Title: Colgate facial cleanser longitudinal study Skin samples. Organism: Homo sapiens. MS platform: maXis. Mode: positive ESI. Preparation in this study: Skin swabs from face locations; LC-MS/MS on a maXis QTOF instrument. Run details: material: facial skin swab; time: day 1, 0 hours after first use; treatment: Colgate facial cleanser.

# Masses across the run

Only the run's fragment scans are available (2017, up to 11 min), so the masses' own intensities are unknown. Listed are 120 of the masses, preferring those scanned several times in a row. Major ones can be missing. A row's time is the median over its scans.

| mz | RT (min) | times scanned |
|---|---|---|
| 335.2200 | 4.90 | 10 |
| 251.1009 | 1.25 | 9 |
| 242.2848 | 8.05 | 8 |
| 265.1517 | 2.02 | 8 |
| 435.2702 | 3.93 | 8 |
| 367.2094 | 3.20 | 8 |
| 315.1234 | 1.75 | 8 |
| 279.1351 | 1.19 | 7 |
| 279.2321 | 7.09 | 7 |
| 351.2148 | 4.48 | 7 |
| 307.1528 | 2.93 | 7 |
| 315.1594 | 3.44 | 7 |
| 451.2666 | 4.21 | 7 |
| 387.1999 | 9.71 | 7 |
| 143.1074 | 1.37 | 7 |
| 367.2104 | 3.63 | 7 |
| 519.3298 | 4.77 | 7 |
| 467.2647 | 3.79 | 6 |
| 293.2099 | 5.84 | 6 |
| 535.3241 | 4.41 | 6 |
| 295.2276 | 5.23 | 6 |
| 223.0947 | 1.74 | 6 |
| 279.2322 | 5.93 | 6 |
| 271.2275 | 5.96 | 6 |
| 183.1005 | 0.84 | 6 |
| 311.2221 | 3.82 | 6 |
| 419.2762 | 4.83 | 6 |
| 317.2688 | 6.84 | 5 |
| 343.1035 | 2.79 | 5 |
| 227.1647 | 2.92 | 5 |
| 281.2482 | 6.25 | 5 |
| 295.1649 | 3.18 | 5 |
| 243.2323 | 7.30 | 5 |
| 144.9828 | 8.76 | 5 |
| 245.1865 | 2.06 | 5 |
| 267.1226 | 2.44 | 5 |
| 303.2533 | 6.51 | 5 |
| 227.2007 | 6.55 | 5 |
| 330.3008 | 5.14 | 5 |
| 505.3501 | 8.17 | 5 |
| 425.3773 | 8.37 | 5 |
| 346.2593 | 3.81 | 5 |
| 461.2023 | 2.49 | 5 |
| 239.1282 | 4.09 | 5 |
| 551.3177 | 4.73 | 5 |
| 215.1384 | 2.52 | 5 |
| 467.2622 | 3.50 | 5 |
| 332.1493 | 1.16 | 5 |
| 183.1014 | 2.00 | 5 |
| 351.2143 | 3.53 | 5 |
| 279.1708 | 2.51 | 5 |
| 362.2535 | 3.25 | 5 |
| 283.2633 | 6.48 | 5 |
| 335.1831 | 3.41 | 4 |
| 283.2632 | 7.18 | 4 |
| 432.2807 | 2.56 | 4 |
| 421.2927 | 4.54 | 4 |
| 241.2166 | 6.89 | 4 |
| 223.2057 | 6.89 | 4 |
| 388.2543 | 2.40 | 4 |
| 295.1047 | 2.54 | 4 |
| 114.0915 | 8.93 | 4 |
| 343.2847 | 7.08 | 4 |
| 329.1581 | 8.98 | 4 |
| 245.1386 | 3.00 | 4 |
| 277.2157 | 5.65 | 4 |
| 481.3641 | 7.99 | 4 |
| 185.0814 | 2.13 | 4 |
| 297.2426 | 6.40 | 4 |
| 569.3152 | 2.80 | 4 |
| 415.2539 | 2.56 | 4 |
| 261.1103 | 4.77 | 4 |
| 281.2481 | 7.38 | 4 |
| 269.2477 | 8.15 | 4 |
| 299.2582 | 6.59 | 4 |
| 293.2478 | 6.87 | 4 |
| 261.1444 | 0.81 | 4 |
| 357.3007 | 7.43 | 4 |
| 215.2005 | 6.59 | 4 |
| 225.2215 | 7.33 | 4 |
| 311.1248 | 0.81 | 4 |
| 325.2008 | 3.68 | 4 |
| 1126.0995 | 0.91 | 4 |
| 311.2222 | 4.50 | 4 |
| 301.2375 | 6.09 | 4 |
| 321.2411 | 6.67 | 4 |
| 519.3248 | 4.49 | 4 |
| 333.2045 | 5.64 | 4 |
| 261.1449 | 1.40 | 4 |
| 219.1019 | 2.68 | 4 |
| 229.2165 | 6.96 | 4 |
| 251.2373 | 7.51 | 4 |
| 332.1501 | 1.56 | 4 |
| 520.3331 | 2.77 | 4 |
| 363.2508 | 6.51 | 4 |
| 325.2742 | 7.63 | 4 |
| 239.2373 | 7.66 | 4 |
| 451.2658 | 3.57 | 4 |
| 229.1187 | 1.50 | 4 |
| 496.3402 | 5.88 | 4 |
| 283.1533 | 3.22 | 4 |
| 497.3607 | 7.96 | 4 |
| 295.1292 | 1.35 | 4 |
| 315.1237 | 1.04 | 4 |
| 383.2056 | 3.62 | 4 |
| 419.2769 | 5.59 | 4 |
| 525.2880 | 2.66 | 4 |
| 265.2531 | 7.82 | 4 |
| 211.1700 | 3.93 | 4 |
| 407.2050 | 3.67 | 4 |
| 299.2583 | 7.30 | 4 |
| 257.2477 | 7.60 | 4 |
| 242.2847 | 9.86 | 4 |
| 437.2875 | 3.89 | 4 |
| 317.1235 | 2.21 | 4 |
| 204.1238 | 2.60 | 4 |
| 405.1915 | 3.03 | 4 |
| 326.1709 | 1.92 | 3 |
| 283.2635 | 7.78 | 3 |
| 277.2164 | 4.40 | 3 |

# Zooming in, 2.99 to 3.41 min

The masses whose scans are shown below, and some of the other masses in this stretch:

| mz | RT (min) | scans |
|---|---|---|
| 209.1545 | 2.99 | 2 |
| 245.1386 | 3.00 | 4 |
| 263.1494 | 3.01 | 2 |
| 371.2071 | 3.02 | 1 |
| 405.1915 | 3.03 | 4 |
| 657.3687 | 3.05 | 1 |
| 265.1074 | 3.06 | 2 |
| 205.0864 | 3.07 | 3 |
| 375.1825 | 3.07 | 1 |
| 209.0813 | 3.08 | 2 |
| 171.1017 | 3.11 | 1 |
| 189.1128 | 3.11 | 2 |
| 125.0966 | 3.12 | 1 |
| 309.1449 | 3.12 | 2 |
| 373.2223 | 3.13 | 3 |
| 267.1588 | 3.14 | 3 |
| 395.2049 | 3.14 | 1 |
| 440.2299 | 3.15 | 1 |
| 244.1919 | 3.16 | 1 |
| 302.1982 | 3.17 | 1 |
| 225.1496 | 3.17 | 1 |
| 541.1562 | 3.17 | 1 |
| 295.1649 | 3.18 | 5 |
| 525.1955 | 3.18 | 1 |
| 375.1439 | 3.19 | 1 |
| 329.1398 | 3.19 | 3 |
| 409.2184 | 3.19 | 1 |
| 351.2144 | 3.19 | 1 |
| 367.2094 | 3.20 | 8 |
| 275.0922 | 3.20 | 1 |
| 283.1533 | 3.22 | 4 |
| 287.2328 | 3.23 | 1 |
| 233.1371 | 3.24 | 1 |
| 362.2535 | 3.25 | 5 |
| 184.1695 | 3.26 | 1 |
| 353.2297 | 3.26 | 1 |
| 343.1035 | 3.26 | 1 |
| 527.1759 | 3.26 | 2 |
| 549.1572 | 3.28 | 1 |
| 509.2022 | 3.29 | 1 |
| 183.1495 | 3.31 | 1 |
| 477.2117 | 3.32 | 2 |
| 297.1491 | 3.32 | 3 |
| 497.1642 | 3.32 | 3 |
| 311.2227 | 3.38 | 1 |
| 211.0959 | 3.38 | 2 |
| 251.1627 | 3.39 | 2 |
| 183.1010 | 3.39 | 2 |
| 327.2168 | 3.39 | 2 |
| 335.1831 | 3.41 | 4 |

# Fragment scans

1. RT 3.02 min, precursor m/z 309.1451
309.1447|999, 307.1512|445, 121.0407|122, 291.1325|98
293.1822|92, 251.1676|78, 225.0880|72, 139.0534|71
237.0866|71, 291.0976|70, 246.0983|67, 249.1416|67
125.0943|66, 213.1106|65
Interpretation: Tentative composition C15H21N2O5+. This scan alone may not settle the call.

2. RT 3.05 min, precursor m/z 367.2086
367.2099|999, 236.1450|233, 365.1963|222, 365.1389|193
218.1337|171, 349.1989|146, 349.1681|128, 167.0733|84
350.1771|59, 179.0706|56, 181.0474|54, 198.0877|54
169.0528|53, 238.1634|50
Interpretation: Tentative composition C18H32NaO6+. This scan alone may not settle the call.

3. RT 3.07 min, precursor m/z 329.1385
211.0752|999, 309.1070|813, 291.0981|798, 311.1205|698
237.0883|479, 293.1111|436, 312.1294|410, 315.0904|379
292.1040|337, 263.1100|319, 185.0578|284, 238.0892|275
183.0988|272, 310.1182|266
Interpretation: C19H21O5+; most likely C19H20O5 as [M+H]+. No structure assigned. Some main peaks are unassigned, so the spectrum may be mixed.

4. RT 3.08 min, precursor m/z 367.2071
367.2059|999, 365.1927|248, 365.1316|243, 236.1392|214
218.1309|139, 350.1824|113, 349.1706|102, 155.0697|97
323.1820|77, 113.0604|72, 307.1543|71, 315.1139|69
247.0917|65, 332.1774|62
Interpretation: Tentative composition C18H32NaO6+. This scan alone may not settle the call.

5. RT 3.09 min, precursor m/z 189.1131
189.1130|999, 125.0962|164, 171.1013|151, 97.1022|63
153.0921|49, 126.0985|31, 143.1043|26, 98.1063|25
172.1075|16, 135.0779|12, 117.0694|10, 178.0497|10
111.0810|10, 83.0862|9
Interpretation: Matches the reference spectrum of Azelaic acid. Formula C9H16O4, ion [M+H]+, structure O=C(O)CCCCCCCC(=O)O.
Fragment ions:
  83.0862: C6H11+ (C3H6O4 lost)
  97.1022: C7H13+ (C2H4O4 lost)
  111.0810: C7H11O+ (C2H6O3 lost)
  125.0962: C8H13O+ (CH2O2 + H2O lost)
  153.0921: C9H13O2+ (2 H2O lost)
  171.1013: C9H15O3+ (H2O lost)
  189.1130: precursor

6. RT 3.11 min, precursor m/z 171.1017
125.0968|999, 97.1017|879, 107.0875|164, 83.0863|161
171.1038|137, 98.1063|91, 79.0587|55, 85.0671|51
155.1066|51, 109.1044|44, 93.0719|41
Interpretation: Comes out with scan 5, and the two masses fit one molecule, C9H16O4, as [M+H]+ there and [M+H-H2O]+ here. So this ion is probably C9H15O3+.
Fragment ions:
  83.0863: C6H11+ (C3H4O3 lost)
  97.1017: C7H13+ (C2H2O3 lost)
  125.0968: C8H13O+ (CH2O2 lost)
Structure candidates for C9H14O3 [M+H]+, most likely first:
  3-butyl-3-methyloxolane-2,5-dione, CCCCC1(C)CC(=O)OC1=O: 0.05
  3,3,4,4-tetramethyloxane-2,6-dione, CC1(C)CC(=O)OC(=O)C1(C)C: 0.05
  3-methyl-3-propyloxane-2,6-dione, CCCC1(C)CCC(=O)OC1=O: 0.03
  none of these: 0.87

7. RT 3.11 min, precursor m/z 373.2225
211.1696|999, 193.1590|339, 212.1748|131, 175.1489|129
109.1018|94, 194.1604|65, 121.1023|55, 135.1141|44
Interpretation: [M+H]+ of C19H32O7; a weak lead is CC1=C(CCC(C)OC2OC(CO)C(O)C(O)C2O)C(C)(C)CC(=O)C1 or something close to it.
Fragment ions:
  109.1018: C8H13+
  121.1023: C9H13+
  175.1489: C13H19+ (C6H14O7 lost)
  193.1590: C13H21O+ (C6H12O6 lost)
  211.1696: C13H23O2+ (C6H10O5 lost)

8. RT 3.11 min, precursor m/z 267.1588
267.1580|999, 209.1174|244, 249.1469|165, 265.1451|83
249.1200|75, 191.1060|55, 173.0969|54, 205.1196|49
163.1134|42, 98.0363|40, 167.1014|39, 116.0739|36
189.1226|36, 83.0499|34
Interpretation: C15H23O4+; most likely C15H22O4 as [M+H]+. No structure assigned.

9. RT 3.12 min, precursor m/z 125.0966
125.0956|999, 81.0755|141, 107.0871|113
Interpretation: Composition C8H13O+; not identified further. This scan alone may not settle the call.

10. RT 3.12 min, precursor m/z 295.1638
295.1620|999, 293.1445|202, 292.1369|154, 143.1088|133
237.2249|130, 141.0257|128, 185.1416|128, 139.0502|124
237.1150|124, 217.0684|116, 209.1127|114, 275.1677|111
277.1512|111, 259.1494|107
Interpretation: Tentative composition C15H23N2O4+. This scan alone may not settle the call.

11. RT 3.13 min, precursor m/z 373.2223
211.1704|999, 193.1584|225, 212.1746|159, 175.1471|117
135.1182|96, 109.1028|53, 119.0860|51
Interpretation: [M+H]+ of C19H32O7; a weak lead is CC1=C(CCC(C)OC2OC(CO)C(O)C(O)C2O)C(C)(C)CC(=O)C1 or something close to it. Class: Fatty Acyls.
Fragment ions:
  119.0860: C9H11+
  175.1471: C13H19+ (C6H14O7 lost)
  193.1584: C13H21O+ (C6H12O6 lost)
  211.1704: C13H23O2+ (C6H10O5 lost)

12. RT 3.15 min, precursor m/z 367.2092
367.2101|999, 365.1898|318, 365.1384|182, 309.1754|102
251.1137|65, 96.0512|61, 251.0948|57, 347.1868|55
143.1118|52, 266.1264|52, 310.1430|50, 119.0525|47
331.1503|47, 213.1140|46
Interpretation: Tentative composition C18H32NaO6+. This scan alone may not settle the call.

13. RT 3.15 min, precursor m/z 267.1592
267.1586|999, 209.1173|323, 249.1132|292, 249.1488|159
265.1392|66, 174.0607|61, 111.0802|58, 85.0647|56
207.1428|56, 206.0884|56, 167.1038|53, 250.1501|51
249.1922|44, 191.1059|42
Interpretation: C15H23O4+; most likely C15H22O4 as [M+H]+. No structure assigned.

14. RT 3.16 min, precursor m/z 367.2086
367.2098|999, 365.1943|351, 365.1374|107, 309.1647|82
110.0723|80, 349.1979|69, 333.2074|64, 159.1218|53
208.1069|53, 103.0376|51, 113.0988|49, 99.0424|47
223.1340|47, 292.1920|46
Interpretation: Tentative composition C18H32NaO6+. This scan alone may not settle the call.

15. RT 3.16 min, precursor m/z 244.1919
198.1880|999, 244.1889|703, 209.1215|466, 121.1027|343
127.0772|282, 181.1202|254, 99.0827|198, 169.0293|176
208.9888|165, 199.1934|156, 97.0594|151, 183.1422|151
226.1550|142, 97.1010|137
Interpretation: Tentative composition C13H26NO3+. This scan alone may not settle the call.

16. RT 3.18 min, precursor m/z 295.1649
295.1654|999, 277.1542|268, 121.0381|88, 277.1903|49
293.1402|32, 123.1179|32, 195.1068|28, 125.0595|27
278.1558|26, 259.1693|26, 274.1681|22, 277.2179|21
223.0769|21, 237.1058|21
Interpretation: Tentative composition C15H23N2O4+.
Fragment ions:
  121.0381: C6H5N2O+ (C9H18O3 lost)
  123.1179: C9H15+ (C6H8N2O4 lost)
  125.0595: C7H9O2+ (C8H14N2O2 lost)
  277.1542: C15H21N2O3+ (H2O lost)
  295.1654: precursor

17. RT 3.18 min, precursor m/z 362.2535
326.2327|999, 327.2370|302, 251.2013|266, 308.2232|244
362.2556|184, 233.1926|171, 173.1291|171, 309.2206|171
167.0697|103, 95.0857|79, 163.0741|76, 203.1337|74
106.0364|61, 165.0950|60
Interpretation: Tentative composition C18H36NO6+. This scan alone may not settle the call.
Fragment ions:
  95.0857: C7H11+
  163.0741: C10H11O2+
  167.0697: C9H11O3+
  251.2013: C16H27O2+
  308.2232: C18H30NO3+ (3 H2O lost)
  326.2327: C18H32NO4+ (2 H2O lost)
  362.2556: precursor

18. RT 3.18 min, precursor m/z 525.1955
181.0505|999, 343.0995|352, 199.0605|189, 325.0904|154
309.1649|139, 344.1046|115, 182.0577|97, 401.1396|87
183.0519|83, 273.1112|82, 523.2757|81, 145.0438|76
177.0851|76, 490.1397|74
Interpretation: Tentative composition C25H33O12+.
Fragment ions:
  181.0505: C9H9O4+
  199.0605: C9H11O5+
  273.1112: C16H17O4+
  309.1649: C24H21+
  325.0904: C15H17O8+
  343.0995: C15H19O9+ (C10H14O3 lost)

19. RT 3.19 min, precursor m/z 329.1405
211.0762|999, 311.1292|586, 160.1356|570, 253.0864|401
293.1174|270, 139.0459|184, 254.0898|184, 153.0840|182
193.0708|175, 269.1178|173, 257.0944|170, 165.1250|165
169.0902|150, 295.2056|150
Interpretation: Tentative composition C19H21O5+. This scan alone may not settle the call. Some main peaks are unassigned, so the spectrum may be mixed.

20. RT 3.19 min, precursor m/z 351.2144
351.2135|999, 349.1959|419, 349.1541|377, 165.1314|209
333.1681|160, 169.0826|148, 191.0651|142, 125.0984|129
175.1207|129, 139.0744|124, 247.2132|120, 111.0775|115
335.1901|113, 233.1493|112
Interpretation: No confident match or formula.

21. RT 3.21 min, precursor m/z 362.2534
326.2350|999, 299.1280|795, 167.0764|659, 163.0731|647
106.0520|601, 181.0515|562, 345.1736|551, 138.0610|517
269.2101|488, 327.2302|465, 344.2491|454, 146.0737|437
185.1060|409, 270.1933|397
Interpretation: Tentative composition C18H36NO6+. This scan alone may not settle the call. Some main peaks are unassigned, so the spectrum may be mixed.

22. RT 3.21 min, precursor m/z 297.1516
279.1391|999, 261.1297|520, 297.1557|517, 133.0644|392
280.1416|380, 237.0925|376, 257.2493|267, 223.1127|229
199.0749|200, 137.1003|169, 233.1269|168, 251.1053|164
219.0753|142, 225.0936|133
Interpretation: Losses from the precursor: 2 H2O to 261.1297.

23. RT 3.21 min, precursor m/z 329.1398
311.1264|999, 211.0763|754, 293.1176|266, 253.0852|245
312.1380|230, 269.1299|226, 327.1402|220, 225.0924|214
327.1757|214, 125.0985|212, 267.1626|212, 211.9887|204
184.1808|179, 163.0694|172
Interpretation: Composition C19H21O5+; not identified further. This scan alone may not settle the call. Some main peaks are unassigned, so the spectrum may be mixed.

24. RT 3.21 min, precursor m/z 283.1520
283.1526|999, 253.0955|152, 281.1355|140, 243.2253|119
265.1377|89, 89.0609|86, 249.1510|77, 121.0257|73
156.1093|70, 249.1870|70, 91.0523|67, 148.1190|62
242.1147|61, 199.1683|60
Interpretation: Tentative composition C15H23O5+. This scan alone may not settle the call.

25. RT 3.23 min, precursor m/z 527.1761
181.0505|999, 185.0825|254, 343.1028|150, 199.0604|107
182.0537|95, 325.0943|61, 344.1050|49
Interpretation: [M+H]+ of C24H30O13; a weak lead is COc1cc(C(=O)OCC2OC(Oc3cc(OC)c(OC)c(OC)c3)C(O)C(O)C2O)cc(OC)c1O or something close to it.
Fragment ions:
  181.0505: C9H9O4+
  199.0604: C9H11O5+
  343.1028: C15H19O9+ (C9H12O4 lost)
Structure candidates for C24H30O13 [M+H]+, most likely first:
  COc1cc(C(=O)OCC2OC(Oc3cc(OC)c(OC)c(OC)c3)C(O)C(O)C2O)cc(OC)c1O: 0.12
  COc1cc(OC)c(OC2OC(COC(=O)c3cc(OC)c(O)c(OC)c3)C(O)C(O)C2O)c(OC)c1 (in silico): 0.04
  none of these: 0.84

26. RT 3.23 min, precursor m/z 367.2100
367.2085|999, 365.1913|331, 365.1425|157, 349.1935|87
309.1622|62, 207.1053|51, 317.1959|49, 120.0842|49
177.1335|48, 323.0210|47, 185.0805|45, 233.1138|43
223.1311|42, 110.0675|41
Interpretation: Tentative composition C18H32NaO6+. This scan alone may not settle the call.

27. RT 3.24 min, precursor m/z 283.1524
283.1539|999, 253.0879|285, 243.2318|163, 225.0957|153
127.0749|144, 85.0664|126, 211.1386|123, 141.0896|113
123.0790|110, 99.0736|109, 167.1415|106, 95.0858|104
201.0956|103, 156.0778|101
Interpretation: Tentative composition C15H23O5+. This scan alone may not settle the call.

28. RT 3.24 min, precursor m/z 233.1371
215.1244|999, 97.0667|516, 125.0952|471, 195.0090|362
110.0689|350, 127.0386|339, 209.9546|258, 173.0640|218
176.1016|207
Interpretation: Composition C11H21O5+; not identified further. This scan alone may not settle the call.

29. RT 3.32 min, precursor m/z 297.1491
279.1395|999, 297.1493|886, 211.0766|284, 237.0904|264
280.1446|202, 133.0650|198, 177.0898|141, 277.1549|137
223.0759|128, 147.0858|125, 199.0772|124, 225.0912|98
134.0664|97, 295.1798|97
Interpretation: Tentative composition C19H21O3+.
Fragment ions:
  133.0650: C9H9O+ (C10H12O2 lost)
  177.0898: C11H13O2+ (C8H8O lost)
  211.0766: C14H11O2+ (C5H10O lost)
  223.0759: C15H11O2+ (C4H10O lost)
  225.0912: C15H13O2+ (C4H8O lost)
  237.0904: C16H13O2+ (C3H8O lost)
  279.1395: C19H19O2+ (H2O lost)
  297.1493: precursor
Structure candidates for C19H20O3 [M+H]+, most likely first:
  Cryptotanshinone, CC1COC2=C1C(=O)C(=O)c1c2ccc2c1CCCC2(C)C: 0.10
  OCc1cccc2c1OC(c1ccc(O)cc1)C1CCCC21: 0.05
  none of these: 0.85

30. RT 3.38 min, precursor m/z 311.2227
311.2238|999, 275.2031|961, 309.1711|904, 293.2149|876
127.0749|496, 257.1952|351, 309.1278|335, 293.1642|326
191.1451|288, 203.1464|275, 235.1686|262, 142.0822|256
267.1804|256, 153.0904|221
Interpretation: Tentative composition C18H31O4+. This scan alone may not settle the call. Some main peaks are unassigned, so the spectrum may be mixed.

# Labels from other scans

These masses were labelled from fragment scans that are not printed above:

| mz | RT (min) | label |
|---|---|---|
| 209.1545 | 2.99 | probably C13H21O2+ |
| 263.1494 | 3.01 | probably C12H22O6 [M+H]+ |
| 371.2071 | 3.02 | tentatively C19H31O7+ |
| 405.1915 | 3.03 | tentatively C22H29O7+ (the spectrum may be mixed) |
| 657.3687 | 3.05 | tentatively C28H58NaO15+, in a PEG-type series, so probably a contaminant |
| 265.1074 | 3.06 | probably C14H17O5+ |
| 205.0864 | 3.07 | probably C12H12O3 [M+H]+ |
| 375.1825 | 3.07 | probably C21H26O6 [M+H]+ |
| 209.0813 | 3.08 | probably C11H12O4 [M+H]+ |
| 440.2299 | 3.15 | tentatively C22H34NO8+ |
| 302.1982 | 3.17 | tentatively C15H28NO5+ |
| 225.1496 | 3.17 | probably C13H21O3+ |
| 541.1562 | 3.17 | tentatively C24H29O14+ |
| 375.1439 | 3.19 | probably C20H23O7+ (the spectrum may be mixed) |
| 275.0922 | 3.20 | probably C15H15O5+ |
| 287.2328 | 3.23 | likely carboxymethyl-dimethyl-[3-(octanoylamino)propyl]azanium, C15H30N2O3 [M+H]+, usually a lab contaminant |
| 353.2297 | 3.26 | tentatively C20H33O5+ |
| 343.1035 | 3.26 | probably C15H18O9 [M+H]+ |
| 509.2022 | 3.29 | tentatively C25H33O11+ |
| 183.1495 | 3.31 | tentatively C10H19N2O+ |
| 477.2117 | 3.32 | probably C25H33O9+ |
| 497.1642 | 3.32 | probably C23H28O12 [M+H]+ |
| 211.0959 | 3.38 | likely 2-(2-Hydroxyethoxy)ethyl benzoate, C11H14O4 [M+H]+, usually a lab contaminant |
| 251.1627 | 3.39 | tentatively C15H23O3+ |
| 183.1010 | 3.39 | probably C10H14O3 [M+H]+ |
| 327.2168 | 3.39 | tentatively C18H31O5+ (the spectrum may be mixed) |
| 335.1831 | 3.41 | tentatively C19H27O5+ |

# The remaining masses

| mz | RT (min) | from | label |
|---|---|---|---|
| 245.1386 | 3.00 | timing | probably [M+H-H2O]+ of the molecule that gives 263.1494 (C12H22O6) |
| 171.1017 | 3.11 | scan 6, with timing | probably [M+H-H2O]+ of the molecule that gives 189.1128 (putatively Azelaic acid) |
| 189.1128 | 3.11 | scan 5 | putatively Azelaic acid, C9H16O4 [M+H]+ |
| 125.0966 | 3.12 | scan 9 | probably C8H13O+ |
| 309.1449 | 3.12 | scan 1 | tentatively C15H21N2O5+ |
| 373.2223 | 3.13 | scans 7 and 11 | tentatively CC1=C(CCC(C)OC2OC(CO)C(O)C(O)C2O)C(C)(C)CC(=O)C1 or an isomer, C19H32O7 [M+H]+ |
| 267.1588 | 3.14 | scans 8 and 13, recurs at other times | probably C15H22O4 [M+H]+ (perhaps background, or a peak's tail) |
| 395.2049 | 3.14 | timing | probably [M+Na]+ of the molecule that gives 373.2223 (C19H32O7) |
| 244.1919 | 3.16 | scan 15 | tentatively C13H26NO3+ |
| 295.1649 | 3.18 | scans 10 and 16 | tentatively C15H23N2O4+ |
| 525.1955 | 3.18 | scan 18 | tentatively C25H33O12+ |
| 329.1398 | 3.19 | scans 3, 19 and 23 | probably C19H20O5 [M+H]+ (the spectrum may be mixed) |
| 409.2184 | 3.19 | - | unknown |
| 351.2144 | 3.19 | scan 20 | unknown |
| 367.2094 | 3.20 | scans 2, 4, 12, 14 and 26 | tentatively C18H32NaO6+ |
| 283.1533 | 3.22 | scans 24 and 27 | tentatively C15H23O5+ |
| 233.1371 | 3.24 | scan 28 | probably C11H21O5+ |
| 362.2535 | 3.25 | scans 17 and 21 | tentatively C18H36NO6+ |
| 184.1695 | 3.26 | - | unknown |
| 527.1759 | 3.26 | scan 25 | tentatively COc1cc(C(=O)OCC2OC(Oc3cc(OC)c(OC)c(OC)c3)C(O)C(O)C2O)cc(OC)c1O or an isomer, C24H30O13 [M+H]+ |
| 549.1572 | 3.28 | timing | probably [M+Na]+ of the molecule that gives 527.1759 (C24H30O13) |
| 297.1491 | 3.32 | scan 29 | tentatively C19H21O3+ |
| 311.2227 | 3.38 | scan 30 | tentatively C18H31O4+ (the spectrum may be mixed) |

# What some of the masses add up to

- At 3.01 min, 2 masses probably come from one molecule, C12H22O6: 263.1494 [M+H]+ and 245.1386 [M+H-H2O]+.
- At 3.11 min, 2 masses probably come from one molecule, putatively Azelaic acid (C9H16O4): 189.1128 [M+H]+ and 171.1017 [M+H-H2O]+.
- At 3.13 min, 2 masses probably come from one molecule, tentatively CC1=C(CCC(C)OC2OC(CO)C(O)C(O)C2O)C(C)(C)CC(=O)C1 or an isomer (C19H32O7): 373.2223 [M+H]+ and 395.2049 [M+Na]+.
- At 3.26 min, 2 masses probably come from one molecule, tentatively COc1cc(C(=O)OCC2OC(Oc3cc(OC)c(OC)c(OC)c3)C(O)C(O)C2O)cc(OC)c1O or an isomer (C24H30O13): 527.1759 [M+H]+ and 549.1572 [M+Na]+.